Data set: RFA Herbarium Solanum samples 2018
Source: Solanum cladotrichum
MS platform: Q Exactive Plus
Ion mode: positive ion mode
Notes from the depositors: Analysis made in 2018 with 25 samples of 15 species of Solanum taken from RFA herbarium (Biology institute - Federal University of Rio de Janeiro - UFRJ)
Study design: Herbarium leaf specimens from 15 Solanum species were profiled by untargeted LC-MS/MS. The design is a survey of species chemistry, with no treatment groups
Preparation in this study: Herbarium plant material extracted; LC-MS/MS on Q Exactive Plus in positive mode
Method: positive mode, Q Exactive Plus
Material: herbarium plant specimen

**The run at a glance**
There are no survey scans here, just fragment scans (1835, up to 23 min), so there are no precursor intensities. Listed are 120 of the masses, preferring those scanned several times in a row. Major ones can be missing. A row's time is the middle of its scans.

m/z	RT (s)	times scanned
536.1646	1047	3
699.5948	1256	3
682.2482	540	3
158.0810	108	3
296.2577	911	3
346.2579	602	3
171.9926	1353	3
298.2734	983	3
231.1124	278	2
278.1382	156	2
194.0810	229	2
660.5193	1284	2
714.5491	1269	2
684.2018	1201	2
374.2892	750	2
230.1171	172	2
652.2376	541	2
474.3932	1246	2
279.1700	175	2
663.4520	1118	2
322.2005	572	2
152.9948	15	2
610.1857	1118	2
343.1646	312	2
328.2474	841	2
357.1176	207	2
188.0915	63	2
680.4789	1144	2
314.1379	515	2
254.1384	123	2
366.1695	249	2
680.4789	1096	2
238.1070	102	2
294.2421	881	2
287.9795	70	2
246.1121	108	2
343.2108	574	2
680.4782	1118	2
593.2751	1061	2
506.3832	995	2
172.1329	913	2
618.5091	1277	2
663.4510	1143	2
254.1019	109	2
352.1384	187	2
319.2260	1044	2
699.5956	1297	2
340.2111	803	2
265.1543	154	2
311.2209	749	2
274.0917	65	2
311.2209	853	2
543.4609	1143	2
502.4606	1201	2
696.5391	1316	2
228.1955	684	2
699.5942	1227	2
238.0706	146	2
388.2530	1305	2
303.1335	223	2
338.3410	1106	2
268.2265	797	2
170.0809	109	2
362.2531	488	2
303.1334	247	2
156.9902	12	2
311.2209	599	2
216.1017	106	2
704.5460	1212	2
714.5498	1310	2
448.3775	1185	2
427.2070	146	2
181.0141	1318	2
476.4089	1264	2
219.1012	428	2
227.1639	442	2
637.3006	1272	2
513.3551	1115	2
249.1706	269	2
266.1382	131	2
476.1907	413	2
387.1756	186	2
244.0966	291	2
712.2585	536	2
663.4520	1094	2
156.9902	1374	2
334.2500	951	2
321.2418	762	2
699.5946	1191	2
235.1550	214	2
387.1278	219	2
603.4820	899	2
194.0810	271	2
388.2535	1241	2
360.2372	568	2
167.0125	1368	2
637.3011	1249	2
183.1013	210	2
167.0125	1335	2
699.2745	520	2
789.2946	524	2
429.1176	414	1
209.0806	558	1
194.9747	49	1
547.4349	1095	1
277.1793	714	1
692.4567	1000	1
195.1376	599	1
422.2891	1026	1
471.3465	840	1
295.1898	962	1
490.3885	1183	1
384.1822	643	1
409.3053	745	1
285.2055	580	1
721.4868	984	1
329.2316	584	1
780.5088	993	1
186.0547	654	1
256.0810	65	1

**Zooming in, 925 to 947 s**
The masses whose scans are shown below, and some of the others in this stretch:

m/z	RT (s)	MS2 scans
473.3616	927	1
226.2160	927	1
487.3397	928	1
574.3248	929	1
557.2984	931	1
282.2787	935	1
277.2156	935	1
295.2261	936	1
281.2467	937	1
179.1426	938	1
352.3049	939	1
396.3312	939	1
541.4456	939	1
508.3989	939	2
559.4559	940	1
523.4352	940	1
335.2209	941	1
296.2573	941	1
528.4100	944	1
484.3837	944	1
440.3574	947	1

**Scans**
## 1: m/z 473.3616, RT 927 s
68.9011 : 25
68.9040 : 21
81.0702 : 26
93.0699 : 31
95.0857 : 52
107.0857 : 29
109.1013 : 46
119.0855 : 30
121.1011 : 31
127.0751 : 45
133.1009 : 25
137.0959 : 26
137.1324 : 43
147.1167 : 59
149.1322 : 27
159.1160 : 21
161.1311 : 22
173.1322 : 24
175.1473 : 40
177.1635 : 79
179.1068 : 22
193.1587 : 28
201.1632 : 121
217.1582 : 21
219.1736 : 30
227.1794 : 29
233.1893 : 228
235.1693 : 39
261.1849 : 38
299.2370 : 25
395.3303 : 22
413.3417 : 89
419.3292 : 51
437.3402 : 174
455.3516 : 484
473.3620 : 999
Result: Composition C30H49O4+; not identified further. Estimated probability 1.00.
Annotated peaks: 81.0702: C6H9+ | 93.0699: C7H9+ | 95.0857: C7H11+ | 107.0857: C8H11+ | 109.1013: C8H13+ | 119.0855: C9H11+ | 121.1011: C9H13+ | 127.0751: C7H11O2+ | 133.1009: C10H13+ | 137.0959: C9H13O+ | 137.1324: C10H17+ | 147.1167: C11H15+ | 149.1322: C11H17+ | 159.1160: C12H15+ | 173.1322: C13H17+ | 175.1473: C13H19+ | 177.1635: C13H21+ | 179.1068: C11H15O2+ | 193.1587: C13H21O+ | 201.1632: C15H21+ | 217.1582: C15H21O+ | 219.1736: C15H23O+ | 227.1794: C17H23+ | 233.1893: C16H25O+ | 235.1693: C15H23O2+ | 261.1849: C17H25O2+ | 299.2370: C21H31O+ | 395.3303: C28H43O+ (C2H6O3 lost) | 413.3417: C28H45O2+ (C2H4O2 lost) | 419.3292: C30H43O+ (3 H2O lost) | 437.3402: C30H45O2+ (2 H2O lost) | 455.3516: C30H47O3+ (H2O lost) | 473.3620: C30H49O4+ (precursor)

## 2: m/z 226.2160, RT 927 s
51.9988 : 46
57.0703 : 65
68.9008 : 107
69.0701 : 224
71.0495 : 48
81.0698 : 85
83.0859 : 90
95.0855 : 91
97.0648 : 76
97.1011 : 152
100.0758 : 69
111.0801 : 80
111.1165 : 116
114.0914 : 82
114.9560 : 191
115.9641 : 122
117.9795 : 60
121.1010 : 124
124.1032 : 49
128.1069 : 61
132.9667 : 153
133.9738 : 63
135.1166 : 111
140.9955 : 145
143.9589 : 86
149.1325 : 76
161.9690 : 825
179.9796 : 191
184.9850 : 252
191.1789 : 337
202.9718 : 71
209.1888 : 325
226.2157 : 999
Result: Composition C14H28NO+; not identified further.

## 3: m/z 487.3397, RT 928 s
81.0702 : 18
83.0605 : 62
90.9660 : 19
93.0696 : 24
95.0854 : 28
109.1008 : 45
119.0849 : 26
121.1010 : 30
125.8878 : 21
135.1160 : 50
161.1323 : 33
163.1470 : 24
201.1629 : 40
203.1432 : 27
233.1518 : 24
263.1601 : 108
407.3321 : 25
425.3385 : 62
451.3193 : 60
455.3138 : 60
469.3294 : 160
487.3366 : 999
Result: Losses from the precursor: H2O to 469.3294, CH4O to 455.3138, 2 H2O to 451.3193. Fragments with one fitting formula: 161.1323 C12H17+, 121.1010 C9H13+, 119.0849 C9H11+, 109.1008 C8H13+, 95.0854 C7H11+, 93.0696 C7H9+, 83.0605 C4H7N2+, 81.0702 C6H9+. No confident formula. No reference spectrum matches.

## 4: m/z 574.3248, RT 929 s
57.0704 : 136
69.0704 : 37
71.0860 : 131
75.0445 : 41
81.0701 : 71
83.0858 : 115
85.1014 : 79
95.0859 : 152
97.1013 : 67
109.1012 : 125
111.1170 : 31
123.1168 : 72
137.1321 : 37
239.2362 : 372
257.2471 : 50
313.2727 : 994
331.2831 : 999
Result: A weak lead: SQMG 16:0, C25H48O11S, [M+NH4]+. Estimated probability 0.58.
Annotated peaks: 57.0704: C4H9+ | 71.0860: C5H11+ | 75.0445: C3H7O2+ | 81.0701: C6H9+ | 83.0858: C6H11+ | 85.1014: C6H13+ | 95.0859: C7H11+ | 97.1013: C7H13+ | 109.1012: C8H13+ | 123.1168: C9H15+ | 239.2362: C16H31O+ | 257.2471: C16H33O2+ | 313.2727: C19H37O3+ | 331.2831: C19H39O4+

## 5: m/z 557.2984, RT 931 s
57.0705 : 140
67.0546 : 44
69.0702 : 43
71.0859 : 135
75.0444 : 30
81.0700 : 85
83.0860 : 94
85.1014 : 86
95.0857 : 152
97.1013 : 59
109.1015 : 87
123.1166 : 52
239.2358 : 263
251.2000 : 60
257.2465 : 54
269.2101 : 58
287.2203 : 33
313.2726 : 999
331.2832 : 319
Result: Appears at about the same time as scan 4, and together they fit one molecule, C25H48O11S, as [M+NH4]+ there and [M+H]+ here. Probably SQMG 16:0, C25H48O11S, as [M+H]+. Estimated probability 0.72.
Annotated peaks: 57.0705: C4H9+ | 67.0546: C5H7+ | 69.0702: C5H9+ | 71.0859: C5H11+ | 81.0700: C6H9+ | 83.0860: C6H11+ | 85.1014: C6H13+ | 95.0857: C7H11+ | 97.1013: C7H13+ | 109.1015: C8H13+ | 123.1166: C9H15+ | 239.2358: C16H31O+ | 251.2000: C16H27O2+ | 257.2465: C16H33O2+ | 269.2101: C16H29O3+ | 313.2726: C19H37O3+ | 331.2832: C19H39O4+

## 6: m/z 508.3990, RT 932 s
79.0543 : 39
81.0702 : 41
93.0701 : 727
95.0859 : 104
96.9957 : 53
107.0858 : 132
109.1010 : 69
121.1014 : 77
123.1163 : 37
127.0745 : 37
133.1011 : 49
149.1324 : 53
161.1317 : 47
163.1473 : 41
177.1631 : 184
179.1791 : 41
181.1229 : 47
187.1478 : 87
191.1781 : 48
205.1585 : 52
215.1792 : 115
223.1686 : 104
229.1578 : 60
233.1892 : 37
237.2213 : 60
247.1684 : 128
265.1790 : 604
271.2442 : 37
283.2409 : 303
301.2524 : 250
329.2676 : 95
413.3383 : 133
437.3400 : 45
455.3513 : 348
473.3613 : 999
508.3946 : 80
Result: Composition C30H54NO5+; not identified further. Estimated probability 0.95.
Annotated peaks: 81.0702: C6H9+ | 93.0701: C7H9+ | 95.0859: C7H11+ | 107.0858: C8H11+ | 109.1010: C8H13+ | 121.1014: C9H13+ | 133.1011: C10H13+ | 149.1324: C11H17+ | 161.1317: C12H17+ | 163.1473: C12H19+ | 177.1631: C13H21+ | 179.1791: C13H23+ | 181.1229: C11H17O2+ | 187.1478: C14H19+ | 205.1585: C14H21O+ | 215.1792: C16H23+ | 223.1686: C14H23O2+ | 229.1578: C16H21O+ | 237.2213: C16H29O+ | 247.1684: C16H23O2+ | 265.1790: C16H25O3+ | 301.2524: C21H33O+ | 329.2676: C19H37O4+ | 437.3400: C30H45O2+ | 455.3513: C30H47O3+ (2 H2O + NH3 lost) | 473.3613: C30H49O4+ (H2O + NH3 lost) | 508.3946: C30H54NO5+ (precursor)

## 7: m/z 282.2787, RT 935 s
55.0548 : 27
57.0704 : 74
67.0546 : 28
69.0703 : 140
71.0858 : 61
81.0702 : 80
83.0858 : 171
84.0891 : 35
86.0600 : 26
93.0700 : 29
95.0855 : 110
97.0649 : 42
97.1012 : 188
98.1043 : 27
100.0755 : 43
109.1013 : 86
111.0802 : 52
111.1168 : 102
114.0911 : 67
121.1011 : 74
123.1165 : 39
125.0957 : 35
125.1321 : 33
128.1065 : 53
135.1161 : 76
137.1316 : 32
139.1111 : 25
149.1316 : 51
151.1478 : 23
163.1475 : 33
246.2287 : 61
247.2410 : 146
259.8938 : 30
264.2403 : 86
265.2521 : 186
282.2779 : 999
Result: Likely formula C18H35NO ([M+H]+, ion C18H36NO+). Estimated probability 0.74. Likely class: Fatty Acyls.
Annotated peaks: 55.0548: C4H7+ | 57.0704: C4H9+ | 67.0546: C5H7+ | 69.0703: C5H9+ | 71.0858: C5H11+ | 81.0702: C6H9+ | 83.0858: C6H11+ | 86.0600: C4H8NO+ | 93.0700: C7H9+ | 95.0855: C7H11+ | 97.0649: C6H9O+ | 97.1012: C7H13+ | 100.0755: C5H10NO+ | 109.1013: C8H13+ | 111.0802: C7H11O+ | 111.1168: C8H15+ | 114.0911: C6H12NO+ | 121.1011: C9H13+ | 123.1165: C9H15+ | 125.0957: C8H13O+ | 125.1321: C9H17+ | 128.1065: C7H14NO+ | 135.1161: C10H15+ | 137.1316: C10H17+ | 139.1111: C9H15O+ | 149.1316: C11H17+ | 151.1478: C11H19+ | 247.2410: C18H31+ (H2O + NH3 lost) | 265.2521: C18H33O+ (NH3 lost) | 282.2779: C18H36NO+ (precursor)

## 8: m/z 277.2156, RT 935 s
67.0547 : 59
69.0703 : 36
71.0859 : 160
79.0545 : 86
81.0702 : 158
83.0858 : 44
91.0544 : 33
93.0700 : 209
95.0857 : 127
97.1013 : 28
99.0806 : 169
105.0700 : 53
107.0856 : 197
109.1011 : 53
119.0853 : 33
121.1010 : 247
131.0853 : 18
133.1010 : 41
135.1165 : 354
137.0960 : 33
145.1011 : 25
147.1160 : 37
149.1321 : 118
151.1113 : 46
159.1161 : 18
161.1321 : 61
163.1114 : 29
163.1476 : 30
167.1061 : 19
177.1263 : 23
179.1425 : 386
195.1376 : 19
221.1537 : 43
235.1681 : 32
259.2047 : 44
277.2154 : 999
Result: Composition C18H29O2+; not identified further. Estimated probability 1.00.
Annotated peaks: 67.0547: C5H7+ | 69.0703: C5H9+ | 71.0859: C5H11+ | 79.0545: C6H7+ | 81.0702: C6H9+ | 83.0858: C6H11+ | 91.0544: C7H7+ | 93.0700: C7H9+ | 95.0857: C7H11+ | 97.1013: C7H13+ | 99.0806: C6H11O+ | 105.0700: C8H9+ | 107.0856: C8H11+ | 109.1011: C8H13+ | 119.0853: C9H11+ | 121.1010: C9H13+ | 131.0853: C10H11+ | 133.1010: C10H13+ | 135.1165: C10H15+ | 137.0960: C9H13O+ | 145.1011: C11H13+ | 147.1160: C11H15+ | 149.1321: C11H17+ | 151.1113: C10H15O+ | 159.1161: C12H15+ | 161.1321: C12H17+ | 163.1114: C11H15O+ | 163.1476: C12H19+ | 167.1061: C10H15O2+ | 177.1263: C12H17O+ | 179.1425: C12H19O+ (C6H10O lost) | 195.1376: C12H19O2+ (C6H10 lost) | 221.1537: C14H21O2+ (C4H8 lost) | 235.1681: C15H23O2+ (C3H6 lost) | 259.2047: C18H27O+ (H2O lost) | 277.2154: C18H29O2+ (precursor)

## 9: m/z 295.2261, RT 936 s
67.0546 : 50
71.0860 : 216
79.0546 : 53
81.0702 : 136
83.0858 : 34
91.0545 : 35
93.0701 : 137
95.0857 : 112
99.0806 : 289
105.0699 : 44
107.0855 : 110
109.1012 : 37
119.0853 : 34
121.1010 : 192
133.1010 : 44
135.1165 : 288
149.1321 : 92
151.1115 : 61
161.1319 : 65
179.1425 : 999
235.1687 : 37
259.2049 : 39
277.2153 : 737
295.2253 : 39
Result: Likely formula C18H30O3 ([M+H]+, ion C18H31O3+). Estimated probability 0.92.
Annotated peaks: 67.0546: C5H7+ | 71.0860: C5H11+ | 79.0546: C6H7+ | 81.0702: C6H9+ | 93.0701: C7H9+ | 95.0857: C7H11+ | 99.0806: C6H11O+ | 105.0699: C8H9+ | 107.0855: C8H11+ | 121.1010: C9H13+ | 133.1010: C10H13+ | 135.1165: C10H15+ | 149.1321: C11H17+ | 151.1115: C10H15O+ | 161.1319: C12H17+ | 179.1425: C12H19O+ | 277.2153: C18H29O2+ (H2O lost) | 295.2253: C18H31O3+ (precursor)

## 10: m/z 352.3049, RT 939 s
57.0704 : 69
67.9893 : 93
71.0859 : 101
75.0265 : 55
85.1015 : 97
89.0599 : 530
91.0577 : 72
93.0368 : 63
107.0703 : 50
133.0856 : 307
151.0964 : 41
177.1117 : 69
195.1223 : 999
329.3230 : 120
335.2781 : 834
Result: Tentatively 2-[2-[2-(2-decoxyethoxy)ethoxy]ethoxy]ethanol, CCCCCCCCCCOCCOCCOCCOCCO or a related isomer (C18H38O5, [M+NH4]+). Estimated probability 0.63. Likely class: Organooxygen compounds.
Annotated peaks: 57.0704: C4H9+ | 71.0859: C5H11+ | 85.1015: C6H13+ | 107.0703: C4H11O3+ | 151.0964: C6H15O4+ | 195.1223: C8H19O5+ | 335.2781: C18H39O5+ (NH3 lost)

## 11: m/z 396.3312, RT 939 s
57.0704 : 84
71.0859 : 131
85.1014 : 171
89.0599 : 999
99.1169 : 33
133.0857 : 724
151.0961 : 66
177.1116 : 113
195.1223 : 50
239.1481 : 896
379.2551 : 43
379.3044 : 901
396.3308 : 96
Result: Tentatively 2-[2-[2-[2-(2-decoxyethoxy)ethoxy]ethoxy]ethoxy]ethanol, CCCCCCCCCCOCCOCCOCCOCCOCCO or a related isomer (C20H42O6, [M+NH4]+). Estimated probability 0.56. Likely class: Organooxygen compounds.
Annotated peaks: 57.0704: C4H9+ | 71.0859: C5H11+ | 85.1014: C6H13+ | 89.0599: C4H9O2+ | 133.0857: C6H13O3+ | 151.0961: C6H15O4+ | 177.1116: C8H17O4+ | 195.1223: C8H19O5+ | 239.1481: C10H23O6+ | 379.3044: C20H43O6+ (NH3 lost) | 396.3308: C20H46NO6+ (precursor)

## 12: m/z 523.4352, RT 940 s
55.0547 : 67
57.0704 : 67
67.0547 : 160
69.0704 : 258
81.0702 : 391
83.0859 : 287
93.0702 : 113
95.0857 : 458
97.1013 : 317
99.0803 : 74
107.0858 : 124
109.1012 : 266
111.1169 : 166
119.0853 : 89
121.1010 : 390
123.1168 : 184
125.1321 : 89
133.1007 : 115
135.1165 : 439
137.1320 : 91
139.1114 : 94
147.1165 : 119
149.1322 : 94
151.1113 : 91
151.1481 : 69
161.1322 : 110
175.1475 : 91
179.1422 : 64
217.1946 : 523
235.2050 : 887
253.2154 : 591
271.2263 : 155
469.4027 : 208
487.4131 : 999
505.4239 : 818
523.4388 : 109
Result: Composition C32H59O5+; not identified further. Estimated probability 0.93.
Annotated peaks: 55.0547: C4H7+ | 57.0704: C4H9+ | 67.0547: C5H7+ | 69.0704: C5H9+ | 81.0702: C6H9+ | 83.0859: C6H11+ | 93.0702: C7H9+ | 95.0857: C7H11+ | 97.1013: C7H13+ | 99.0803: C6H11O+ | 107.0858: C8H11+ | 109.1012: C8H13+ | 111.1169: C8H15+ | 119.0853: C9H11+ | 121.1010: C9H13+ | 123.1168: C9H15+ | 125.1321: C9H17+ | 133.1007: C10H13+ | 135.1165: C10H15+ | 137.1320: C10H17+ | 139.1114: C9H15O+ | 147.1165: C11H15+ | 149.1322: C11H17+ | 151.1113: C10H15O+ | 151.1481: C11H19+ | 161.1322: C12H17+ | 175.1475: C13H19+ | 179.1422: C12H19O+ | 217.1946: C16H25+ | 235.2050: C16H27O+ | 253.2154: C16H29O2+ | 271.2263: C16H31O3+ | 469.4027: C32H53O2+ (3 H2O lost) | 487.4131: C32H55O3+ (2 H2O lost) | 505.4239: C32H57O4+ (H2O lost) | 523.4388: C32H59O5+ (precursor)

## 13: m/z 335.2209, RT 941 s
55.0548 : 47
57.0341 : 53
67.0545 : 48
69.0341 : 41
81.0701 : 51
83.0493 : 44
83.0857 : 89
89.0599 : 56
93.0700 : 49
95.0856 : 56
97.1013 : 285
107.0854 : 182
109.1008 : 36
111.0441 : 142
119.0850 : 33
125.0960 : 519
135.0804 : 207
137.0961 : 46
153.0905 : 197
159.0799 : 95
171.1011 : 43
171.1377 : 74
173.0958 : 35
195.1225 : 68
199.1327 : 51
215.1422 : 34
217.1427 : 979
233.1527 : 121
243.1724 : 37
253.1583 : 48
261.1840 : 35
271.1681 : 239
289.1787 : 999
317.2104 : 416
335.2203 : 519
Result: Composition C20H31O4+; not identified further. Estimated probability 0.99.
Annotated peaks: 55.0548: C4H7+ | 57.0341: C3H5O+ | 67.0545: C5H7+ | 69.0341: C4H5O+ | 81.0701: C6H9+ | 83.0493: C5H7O+ | 83.0857: C6H11+ | 93.0700: C7H9+ | 95.0856: C7H11+ | 97.1013: C7H13+ | 107.0854: C8H11+ | 111.0441: C6H7O2+ | 125.0960: C8H13O+ | 135.0804: C9H11O+ | 137.0961: C9H13O+ | 153.0905: C9H13O2+ | 159.0799: C11H11O+ | 171.1011: C9H15O3+ | 171.1377: C10H19O2+ | 199.1327: C11H19O3+ | 217.1427: C11H21O4+ | 233.1527: C15H21O2+ | 253.1583: C18H21O+ | 271.1681: C18H23O2+ | 289.1787: C18H25O3+ (C2H6O lost) | 317.2104: C20H29O3+ (H2O lost) | 335.2203: C20H31O4+ (precursor)

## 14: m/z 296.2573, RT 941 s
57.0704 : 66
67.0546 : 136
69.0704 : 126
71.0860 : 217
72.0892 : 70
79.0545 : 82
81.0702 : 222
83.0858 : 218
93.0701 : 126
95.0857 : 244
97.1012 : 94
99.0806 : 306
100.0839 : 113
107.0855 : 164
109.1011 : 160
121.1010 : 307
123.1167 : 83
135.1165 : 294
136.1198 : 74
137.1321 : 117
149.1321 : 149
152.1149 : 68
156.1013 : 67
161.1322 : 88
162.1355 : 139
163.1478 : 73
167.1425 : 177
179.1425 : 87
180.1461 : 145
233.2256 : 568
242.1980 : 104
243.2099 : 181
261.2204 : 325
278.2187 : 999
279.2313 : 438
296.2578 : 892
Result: Ion formula probably C18H34NO2+. Estimated probability 0.55.
Annotated peaks: 57.0704: C4H9+ | 67.0546: C5H7+ | 69.0704: C5H9+ | 71.0860: C5H11+ | 79.0545: C6H7+ | 81.0702: C6H9+ | 83.0858: C6H11+ | 93.0701: C7H9+ | 95.0857: C7H11+ | 97.1012: C7H13+ | 99.0806: C6H11O+ | 107.0855: C8H11+ | 109.1011: C8H13+ | 121.1010: C9H13+ | 123.1167: C9H15+ | 135.1165: C10H15+ | 137.1321: C10H17+ | 149.1321: C11H17+ | 156.1013: C8H14NO2+ | 161.1322: C12H17+ | 163.1478: C12H19+ | 167.1425: C11H19O+ | 179.1425: C12H19O+ | 233.2256: C17H29+ (CH5NO2 lost) | 243.2099: C18H27+ (2 H2O + NH3 lost) | 261.2204: C18H29O+ (H2O + NH3 lost) | 279.2313: C18H31O2+ (NH3 lost) | 296.2578: C18H34NO2+ (precursor)

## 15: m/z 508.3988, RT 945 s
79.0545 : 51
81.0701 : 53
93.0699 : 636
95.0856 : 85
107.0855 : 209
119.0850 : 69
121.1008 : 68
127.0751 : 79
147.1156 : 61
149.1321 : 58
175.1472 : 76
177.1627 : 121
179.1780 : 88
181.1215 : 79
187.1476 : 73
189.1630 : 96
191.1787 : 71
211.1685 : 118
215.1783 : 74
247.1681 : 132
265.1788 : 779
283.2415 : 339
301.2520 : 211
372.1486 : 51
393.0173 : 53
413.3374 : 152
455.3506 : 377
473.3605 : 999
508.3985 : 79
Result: Likely formula C30H50O5 ([M+NH4]+, ion C30H54NO5+). Estimated probability 0.91.
Annotated peaks: 79.0545: C6H7+ | 81.0701: C6H9+ | 93.0699: C7H9+ | 95.0856: C7H11+ | 107.0855: C8H11+ | 119.0850: C9H11+ | 121.1008: C9H13+ | 127.0751: C7H11O2+ | 149.1321: C11H17+ | 175.1472: C13H19+ | 177.1627: C13H21+ | 181.1215: C11H17O2+ | 187.1476: C14H19+ | 189.1630: C14H21+ | 191.1787: C14H23+ | 211.1685: C13H23O2+ | 215.1783: C16H23+ | 247.1681: C16H23O2+ | 265.1788: C16H25O3+ | 301.2520: C21H33O+ | 455.3506: C30H47O3+ (2 H2O + NH3 lost) | 473.3605: C30H49O4+ (H2O + NH3 lost) | 508.3985: C30H54NO5+ (precursor)

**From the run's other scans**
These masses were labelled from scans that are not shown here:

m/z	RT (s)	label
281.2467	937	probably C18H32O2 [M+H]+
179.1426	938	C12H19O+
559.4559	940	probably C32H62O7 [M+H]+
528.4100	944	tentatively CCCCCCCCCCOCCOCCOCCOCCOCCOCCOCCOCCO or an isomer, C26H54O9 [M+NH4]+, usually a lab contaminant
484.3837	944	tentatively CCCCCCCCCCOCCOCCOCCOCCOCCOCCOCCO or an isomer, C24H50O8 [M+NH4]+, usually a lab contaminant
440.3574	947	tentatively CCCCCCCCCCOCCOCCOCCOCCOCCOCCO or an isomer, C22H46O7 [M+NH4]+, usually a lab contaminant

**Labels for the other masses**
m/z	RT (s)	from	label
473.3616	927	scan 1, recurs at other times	C30H49O4+ (perhaps background, or a peak's tail)
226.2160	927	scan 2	probably C14H28NO+
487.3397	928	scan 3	unknown
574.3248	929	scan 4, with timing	probably [M+NH4]+ of the molecule that gives 557.2984 (likely SQMG 16:0)
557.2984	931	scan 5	likely SQMG 16:0, C25H48O11S [M+H]+
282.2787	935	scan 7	probably C18H35NO [M+H]+
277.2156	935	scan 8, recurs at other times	C18H29O2+ (perhaps background, or a peak's tail)
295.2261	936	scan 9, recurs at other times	probably C18H30O3 [M+H]+ (perhaps background, or a peak's tail)
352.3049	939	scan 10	tentatively 2-[2-[2-(2-decoxyethoxy)ethoxy]ethoxy]ethanol or an isomer, C18H38O5 [M+NH4]+, usually a lab contaminant
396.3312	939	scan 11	tentatively 2-[2-[2-[2-(2-decoxyethoxy)ethoxy]ethoxy]ethoxy]ethanol or an isomer, C20H42O6 [M+NH4]+, usually a lab contaminant
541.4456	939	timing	probably [M+H-H2O]+ of the molecule that gives 559.4559 (C32H62O7)
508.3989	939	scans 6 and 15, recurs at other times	probably C30H50O5 [M+NH4]+ (perhaps background, or a peak's tail)
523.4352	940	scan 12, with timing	probably [M+H-2H2O]+ of the molecule that gives 559.4559 (C32H62O7)
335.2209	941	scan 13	C20H31O4+
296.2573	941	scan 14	tentatively C18H34NO2+

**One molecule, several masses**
- At 931 s, 2 masses probably come from one molecule, likely SQMG 16:0 (C25H48O11S): 557.2984 [M+H]+ and 574.3248 [M+NH4]+.
- At 940 s, 3 masses probably come from one molecule, C32H62O7: 559.4559 [M+H]+, 541.4456 [M+H-H2O]+ and 523.4352 [M+H-2H2O]+.